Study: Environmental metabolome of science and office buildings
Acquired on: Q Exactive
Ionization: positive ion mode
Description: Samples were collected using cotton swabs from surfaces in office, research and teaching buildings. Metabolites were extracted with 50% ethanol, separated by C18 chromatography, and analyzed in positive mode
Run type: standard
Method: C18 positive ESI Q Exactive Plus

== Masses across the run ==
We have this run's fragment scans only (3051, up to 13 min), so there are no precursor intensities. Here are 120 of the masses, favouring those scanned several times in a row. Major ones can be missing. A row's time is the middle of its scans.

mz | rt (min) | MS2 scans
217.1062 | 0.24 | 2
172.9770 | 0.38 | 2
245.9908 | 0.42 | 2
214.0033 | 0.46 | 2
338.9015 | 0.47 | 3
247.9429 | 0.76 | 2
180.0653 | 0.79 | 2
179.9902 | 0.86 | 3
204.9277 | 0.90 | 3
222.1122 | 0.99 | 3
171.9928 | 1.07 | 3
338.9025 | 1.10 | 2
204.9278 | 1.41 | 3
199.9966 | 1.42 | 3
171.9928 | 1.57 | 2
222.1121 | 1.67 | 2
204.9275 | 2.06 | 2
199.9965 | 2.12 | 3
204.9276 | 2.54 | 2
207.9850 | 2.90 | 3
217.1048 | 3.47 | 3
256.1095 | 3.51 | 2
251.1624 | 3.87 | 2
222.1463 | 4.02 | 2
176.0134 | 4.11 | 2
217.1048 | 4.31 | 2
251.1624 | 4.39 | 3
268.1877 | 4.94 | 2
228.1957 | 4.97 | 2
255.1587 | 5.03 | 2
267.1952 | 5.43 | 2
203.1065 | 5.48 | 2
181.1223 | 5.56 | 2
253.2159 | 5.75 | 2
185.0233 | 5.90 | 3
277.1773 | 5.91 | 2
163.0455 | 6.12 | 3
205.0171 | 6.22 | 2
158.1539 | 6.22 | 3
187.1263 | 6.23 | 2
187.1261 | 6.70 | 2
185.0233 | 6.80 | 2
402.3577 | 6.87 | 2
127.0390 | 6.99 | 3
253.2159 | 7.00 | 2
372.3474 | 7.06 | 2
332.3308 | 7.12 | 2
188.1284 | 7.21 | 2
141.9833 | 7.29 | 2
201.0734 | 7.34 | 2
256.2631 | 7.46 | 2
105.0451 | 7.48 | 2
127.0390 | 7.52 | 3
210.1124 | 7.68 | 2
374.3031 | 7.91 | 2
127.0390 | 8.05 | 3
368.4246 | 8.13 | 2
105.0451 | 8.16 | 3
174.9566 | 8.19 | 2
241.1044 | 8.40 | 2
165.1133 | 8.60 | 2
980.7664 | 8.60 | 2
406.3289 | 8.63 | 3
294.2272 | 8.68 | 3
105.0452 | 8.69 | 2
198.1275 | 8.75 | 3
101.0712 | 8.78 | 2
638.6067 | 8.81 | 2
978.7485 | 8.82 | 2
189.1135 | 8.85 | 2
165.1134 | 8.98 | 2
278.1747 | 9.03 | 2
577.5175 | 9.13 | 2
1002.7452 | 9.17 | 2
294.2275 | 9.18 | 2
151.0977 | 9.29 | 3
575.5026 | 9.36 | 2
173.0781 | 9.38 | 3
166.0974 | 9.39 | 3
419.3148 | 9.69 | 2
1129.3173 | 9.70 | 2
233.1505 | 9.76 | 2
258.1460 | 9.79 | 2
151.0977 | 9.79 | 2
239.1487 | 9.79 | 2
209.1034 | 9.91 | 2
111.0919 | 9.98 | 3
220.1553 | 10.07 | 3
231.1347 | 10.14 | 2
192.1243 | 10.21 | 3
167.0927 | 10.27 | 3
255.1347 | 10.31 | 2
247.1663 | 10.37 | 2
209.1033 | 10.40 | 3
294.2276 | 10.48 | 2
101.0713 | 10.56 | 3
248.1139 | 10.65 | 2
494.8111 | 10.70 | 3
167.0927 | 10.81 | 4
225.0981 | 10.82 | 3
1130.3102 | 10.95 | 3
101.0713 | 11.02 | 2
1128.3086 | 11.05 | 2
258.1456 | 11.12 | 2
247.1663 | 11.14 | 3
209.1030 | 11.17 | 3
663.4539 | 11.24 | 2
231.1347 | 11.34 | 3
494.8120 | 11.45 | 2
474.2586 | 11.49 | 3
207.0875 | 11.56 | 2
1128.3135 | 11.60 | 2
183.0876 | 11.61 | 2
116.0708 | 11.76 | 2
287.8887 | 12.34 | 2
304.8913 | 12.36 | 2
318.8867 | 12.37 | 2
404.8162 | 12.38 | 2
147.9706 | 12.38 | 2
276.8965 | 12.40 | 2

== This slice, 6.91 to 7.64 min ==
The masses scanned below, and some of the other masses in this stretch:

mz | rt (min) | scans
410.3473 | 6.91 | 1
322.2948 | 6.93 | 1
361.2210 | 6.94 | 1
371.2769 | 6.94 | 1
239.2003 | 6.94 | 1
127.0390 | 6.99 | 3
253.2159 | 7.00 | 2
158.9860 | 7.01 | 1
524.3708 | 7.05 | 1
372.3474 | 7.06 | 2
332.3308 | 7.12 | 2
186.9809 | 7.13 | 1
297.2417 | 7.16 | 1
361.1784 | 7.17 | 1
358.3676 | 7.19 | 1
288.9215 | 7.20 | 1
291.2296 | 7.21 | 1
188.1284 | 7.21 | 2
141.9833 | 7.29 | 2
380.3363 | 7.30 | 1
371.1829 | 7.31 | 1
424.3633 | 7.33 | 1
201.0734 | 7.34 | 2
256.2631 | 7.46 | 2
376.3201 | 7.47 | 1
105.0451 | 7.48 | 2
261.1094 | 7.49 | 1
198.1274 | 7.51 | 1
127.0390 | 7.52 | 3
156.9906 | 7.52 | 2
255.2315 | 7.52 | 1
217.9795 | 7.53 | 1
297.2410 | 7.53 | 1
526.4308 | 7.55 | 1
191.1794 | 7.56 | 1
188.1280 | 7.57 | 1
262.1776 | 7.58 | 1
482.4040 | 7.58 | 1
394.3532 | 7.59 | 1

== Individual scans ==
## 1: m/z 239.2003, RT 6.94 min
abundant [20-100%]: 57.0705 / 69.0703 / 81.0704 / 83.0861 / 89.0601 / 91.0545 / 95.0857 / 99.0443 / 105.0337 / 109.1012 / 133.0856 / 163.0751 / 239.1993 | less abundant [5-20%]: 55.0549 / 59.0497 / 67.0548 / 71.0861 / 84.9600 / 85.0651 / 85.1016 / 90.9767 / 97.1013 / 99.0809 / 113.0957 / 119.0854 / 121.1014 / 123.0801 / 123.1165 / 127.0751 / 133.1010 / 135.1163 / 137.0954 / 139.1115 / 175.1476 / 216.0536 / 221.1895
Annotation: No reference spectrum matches. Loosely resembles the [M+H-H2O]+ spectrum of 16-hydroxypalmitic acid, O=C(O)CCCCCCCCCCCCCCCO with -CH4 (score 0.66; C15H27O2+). No confident formula. Precursor loses H2O to 221.1895. Small ions: 123.1165 C9H15+, 121.1014 C9H13+, 109.1012 C8H13+, 99.0809 C6H11O+, 99.0443 C5H7O2+, 97.1013 C7H13+, 95.0857 C7H11+, 89.0601 C4H9O2+, 85.1016 C6H13+, 85.0651 C5H9O+, 83.0861 C6H11+, 81.0704 C6H9+, 71.0861 C5H11+, 69.0703 C5H9+, 67.0548 C5H7+, 59.0497 C3H7O+, 57.0705 C4H9+, 55.0549 C4H7+.

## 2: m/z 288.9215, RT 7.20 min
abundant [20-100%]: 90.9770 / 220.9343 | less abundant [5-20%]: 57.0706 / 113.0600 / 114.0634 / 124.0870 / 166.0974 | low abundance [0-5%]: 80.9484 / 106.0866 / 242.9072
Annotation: Likely inorganic or metal-containing ion.

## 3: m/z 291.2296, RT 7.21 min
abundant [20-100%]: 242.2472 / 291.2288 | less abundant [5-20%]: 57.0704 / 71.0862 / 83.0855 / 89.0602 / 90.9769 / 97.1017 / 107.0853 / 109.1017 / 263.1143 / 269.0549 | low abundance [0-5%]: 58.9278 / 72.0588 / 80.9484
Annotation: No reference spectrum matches. No confident formula. Small ions: 109.1017 C8H13+, 97.1017 C7H13+, 89.0602 C4H9O2+, 83.0855 C6H11+, 71.0862 C5H11+, 57.0704 C4H9+.

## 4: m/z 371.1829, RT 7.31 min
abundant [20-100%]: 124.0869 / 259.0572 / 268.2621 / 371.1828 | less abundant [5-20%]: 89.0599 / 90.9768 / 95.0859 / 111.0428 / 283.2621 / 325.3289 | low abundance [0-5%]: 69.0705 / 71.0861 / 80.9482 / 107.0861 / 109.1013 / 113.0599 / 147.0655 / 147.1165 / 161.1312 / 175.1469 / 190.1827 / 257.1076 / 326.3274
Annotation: Ion formula probably C20H28NaO5+.
Peak formulas, by exact mass:
  69.0705: C5H9+
  71.0861: C5H11+
  95.0859: C7H11+
  107.0861: C8H11+
  109.1013: C8H13+
  111.0428: C4H8NaO2+
  113.0599: C6H9O2+
  147.0655: C6H11O4+
  147.1165: C11H15+
  259.0572: C12H12NaO5+ loss of C8H16
  371.1828: C20H28NaO5+ (precursor)

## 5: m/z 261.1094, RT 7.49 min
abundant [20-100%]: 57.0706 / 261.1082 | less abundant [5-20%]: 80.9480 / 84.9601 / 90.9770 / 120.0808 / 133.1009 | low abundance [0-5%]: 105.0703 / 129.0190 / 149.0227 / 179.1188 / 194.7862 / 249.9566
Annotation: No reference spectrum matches. No confident formula. Small ions: 133.1009 C10H13+, 129.0190 C5H5O4+, 120.0808 C8H10N+, 105.0703 C8H9+, 57.0706 C4H9+.

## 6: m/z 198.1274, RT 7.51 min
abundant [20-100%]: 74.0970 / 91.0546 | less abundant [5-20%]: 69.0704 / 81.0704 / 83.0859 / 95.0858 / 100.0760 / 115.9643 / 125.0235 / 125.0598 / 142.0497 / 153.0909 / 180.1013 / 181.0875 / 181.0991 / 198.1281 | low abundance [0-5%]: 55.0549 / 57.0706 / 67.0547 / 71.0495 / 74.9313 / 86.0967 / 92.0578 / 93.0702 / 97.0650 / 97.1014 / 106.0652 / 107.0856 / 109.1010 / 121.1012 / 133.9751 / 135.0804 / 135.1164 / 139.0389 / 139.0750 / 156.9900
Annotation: Composition C14H16N+; not identified further. A better scan would help confirm this.
Peak formulas, by exact mass:
  55.0549: C4H7+ loss of C10H9N
  57.0706: C4H9+ loss of C10H7N
  69.0704: C5H9+ loss of C9H7N
  81.0704: C6H9+ loss of C8H7N
  83.0859: C6H11+ loss of C8H5N
  91.0546: C7H7+ loss of C7H9N
  93.0702: C7H9+ loss of C7H7N
  95.0858: C7H11+ loss of C7H5N
  198.1281: C14H16N+ (precursor)

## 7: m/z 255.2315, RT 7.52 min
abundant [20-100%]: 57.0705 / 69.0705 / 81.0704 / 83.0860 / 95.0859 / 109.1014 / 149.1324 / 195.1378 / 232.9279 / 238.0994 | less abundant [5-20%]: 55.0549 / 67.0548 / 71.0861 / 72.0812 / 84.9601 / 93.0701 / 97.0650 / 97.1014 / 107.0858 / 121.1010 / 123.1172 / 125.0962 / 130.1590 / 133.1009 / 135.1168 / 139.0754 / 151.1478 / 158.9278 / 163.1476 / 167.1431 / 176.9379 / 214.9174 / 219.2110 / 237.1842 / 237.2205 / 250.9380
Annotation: Composition C16H31O2+; not identified further. Likely class: Fatty Acyls.
Peak formulas, by exact mass:
  55.0549: C4H7+
  57.0705: C4H9+ loss of C12H22O2
  67.0548: C5H7+ loss of C11H24O2
  69.0705: C5H9+ loss of C11H22O2
  71.0861: C5H11+ loss of C11H20O2
  81.0704: C6H9+ loss of C10H22O2
  83.0860: C6H11+ loss of C10H20O2
  93.0701: C7H9+
  95.0859: C7H11+ loss of C9H20O2
  97.0650: C6H9O+ loss of C10H22O
  97.1014: C7H13+ loss of C9H18O2
  107.0858: C8H11+
  109.1014: C8H13+ loss of C8H18O2
  121.1010: C9H13+
  123.1172: C9H15+ loss of C7H16O2
  125.0962: C8H13O+ loss of C8H18O
  133.1009: C10H13+
  135.1168: C10H15+
  151.1478: C11H19+ loss of C5H12O2
  167.1431: C11H19O+ loss of C5H12O
  219.2110: C16H27+ loss of 2 H2O

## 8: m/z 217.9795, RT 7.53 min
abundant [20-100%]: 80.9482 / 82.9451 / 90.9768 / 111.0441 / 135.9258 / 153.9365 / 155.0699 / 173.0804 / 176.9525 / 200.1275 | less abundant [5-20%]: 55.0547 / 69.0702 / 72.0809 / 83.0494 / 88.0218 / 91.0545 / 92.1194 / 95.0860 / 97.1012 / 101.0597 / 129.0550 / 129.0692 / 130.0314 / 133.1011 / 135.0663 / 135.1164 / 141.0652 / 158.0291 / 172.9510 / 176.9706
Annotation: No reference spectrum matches. No confident formula.

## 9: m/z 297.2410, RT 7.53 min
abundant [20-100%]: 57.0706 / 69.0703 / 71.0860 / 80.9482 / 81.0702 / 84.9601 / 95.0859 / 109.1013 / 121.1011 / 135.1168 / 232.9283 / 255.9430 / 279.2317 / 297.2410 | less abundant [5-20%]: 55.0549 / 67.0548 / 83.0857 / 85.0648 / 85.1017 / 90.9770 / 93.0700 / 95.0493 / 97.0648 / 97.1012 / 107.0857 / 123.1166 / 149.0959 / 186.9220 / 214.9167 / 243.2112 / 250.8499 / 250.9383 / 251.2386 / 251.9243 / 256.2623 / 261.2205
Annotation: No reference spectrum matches. No confident formula. Precursor loses H2O to 279.2317, 2 H2O to 261.2205. Small ions: 135.1168 C10H15+, 123.1166 C9H15+, 121.1011 C9H13+, 109.1013 C8H13+, 107.0857 C8H11+, 97.1012 C7H13+, 97.0648 C6H9O+, 95.0859 C7H11+, 95.0493 C6H7O+, 93.0700 C7H9+, 85.1017 C6H13+, 85.0648 C5H9O+, 83.0857 C6H11+, 81.0702 C6H9+, 71.0860 C5H11+, 69.0703 C5H9+, 67.0548 C5H7+, 57.0706 C4H9+, 55.0549 C4H7+.

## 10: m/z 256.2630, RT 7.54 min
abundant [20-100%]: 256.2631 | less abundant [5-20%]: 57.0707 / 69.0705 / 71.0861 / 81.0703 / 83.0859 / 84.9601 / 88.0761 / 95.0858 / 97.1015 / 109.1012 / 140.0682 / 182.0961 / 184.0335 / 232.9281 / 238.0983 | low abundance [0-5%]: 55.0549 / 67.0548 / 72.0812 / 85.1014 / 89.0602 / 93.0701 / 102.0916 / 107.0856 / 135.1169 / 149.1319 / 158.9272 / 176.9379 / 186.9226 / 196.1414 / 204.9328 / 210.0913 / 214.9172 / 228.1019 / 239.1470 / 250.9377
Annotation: Ion formula probably C16H34NO+.

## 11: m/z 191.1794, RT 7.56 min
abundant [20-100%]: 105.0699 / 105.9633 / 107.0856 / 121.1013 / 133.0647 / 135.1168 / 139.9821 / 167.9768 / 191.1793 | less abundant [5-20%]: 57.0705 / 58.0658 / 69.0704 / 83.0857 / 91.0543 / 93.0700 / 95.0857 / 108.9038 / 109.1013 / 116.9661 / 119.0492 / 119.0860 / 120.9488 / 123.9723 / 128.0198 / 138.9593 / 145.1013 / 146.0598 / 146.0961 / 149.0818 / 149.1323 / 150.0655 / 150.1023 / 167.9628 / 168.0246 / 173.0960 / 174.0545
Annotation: Composition C14H23+; not identified further.

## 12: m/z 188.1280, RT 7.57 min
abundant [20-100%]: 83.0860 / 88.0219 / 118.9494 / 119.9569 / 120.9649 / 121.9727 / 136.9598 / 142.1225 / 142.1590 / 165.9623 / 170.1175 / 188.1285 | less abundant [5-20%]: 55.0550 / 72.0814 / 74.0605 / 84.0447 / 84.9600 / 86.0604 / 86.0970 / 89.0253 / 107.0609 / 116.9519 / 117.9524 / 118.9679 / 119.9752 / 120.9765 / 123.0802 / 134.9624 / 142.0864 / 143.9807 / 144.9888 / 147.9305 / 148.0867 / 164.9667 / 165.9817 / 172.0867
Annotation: Ion C9H18NO3+, likely [M+H]+ of C9H17NO3; structure open. Much of the strong signal is not assigned to this ion.

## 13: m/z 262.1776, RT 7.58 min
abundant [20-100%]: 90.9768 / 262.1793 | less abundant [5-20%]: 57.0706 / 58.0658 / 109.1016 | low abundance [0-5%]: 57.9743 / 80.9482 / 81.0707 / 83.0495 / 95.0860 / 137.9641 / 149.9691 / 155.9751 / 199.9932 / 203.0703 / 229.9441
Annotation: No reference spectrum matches. No confident formula. Small ions: 109.1016 C8H13+, 95.0860 C7H11+, 83.0495 C5H7O+, 58.0658 C3H8N+, 57.0706 C4H9+.

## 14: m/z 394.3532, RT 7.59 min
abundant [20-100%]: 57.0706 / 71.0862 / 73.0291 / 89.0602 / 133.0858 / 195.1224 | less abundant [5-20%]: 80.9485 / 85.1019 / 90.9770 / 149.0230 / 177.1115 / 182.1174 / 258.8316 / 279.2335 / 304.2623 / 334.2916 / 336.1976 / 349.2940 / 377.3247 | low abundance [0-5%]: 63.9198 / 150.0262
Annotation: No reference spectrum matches. No confident formula. Small ions: 133.0858 C6H13O3+, 89.0602 C4H9O2+, 85.1019 C6H13+, 73.0291 C3H5O2+, 71.0862 C5H11+, 57.0706 C4H9+.

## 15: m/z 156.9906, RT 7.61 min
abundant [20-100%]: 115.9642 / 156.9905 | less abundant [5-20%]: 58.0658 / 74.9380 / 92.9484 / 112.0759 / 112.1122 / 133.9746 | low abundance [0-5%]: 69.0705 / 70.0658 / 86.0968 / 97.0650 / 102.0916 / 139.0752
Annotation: Likely inorganic or metal-containing ion.

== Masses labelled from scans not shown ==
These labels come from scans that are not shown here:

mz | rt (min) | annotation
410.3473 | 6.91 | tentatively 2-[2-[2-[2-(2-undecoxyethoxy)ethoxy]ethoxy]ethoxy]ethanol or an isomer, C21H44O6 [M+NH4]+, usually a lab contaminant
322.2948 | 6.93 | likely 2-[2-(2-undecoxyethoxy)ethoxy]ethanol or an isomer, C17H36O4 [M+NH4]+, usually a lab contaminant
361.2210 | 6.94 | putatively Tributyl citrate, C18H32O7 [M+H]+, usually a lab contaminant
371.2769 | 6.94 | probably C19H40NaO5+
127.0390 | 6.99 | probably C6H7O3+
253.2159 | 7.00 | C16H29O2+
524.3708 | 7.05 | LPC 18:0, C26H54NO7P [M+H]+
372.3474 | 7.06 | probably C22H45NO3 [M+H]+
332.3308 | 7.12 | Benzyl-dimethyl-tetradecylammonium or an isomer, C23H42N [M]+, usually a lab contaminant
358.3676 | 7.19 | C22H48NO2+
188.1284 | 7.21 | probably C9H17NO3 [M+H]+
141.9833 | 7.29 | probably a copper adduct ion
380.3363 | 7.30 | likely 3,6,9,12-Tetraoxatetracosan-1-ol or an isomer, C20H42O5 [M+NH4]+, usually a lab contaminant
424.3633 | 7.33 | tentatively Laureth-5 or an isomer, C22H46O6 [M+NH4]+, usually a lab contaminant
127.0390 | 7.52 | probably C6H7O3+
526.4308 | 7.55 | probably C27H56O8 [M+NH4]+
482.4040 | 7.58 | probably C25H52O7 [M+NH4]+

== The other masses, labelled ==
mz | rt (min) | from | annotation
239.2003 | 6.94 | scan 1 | not assigned
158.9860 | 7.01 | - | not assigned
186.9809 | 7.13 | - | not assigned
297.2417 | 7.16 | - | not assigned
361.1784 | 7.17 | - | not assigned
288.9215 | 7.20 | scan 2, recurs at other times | probably an inorganic or metal-containing ion (perhaps background, or a peak's tail)
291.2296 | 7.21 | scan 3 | not assigned
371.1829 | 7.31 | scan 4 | tentatively C20H28NaO5+
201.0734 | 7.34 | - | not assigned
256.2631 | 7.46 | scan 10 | tentatively C16H34NO+
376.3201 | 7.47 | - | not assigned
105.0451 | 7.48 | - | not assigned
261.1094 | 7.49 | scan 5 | not assigned
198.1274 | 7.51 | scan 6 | probably C14H16N+
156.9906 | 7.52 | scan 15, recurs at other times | probably an inorganic or metal-containing ion (perhaps background, or a peak's tail)
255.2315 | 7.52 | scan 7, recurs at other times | C16H31O2+ (perhaps background, or a peak's tail)
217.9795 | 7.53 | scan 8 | not assigned
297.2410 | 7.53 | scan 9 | not assigned
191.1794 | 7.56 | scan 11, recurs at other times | probably C14H23+ (perhaps background, or a peak's tail)
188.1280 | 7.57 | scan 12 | probably C9H17NO3 [M+H]+ (the spectrum may be mixed)
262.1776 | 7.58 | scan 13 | not assigned
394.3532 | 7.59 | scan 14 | not assigned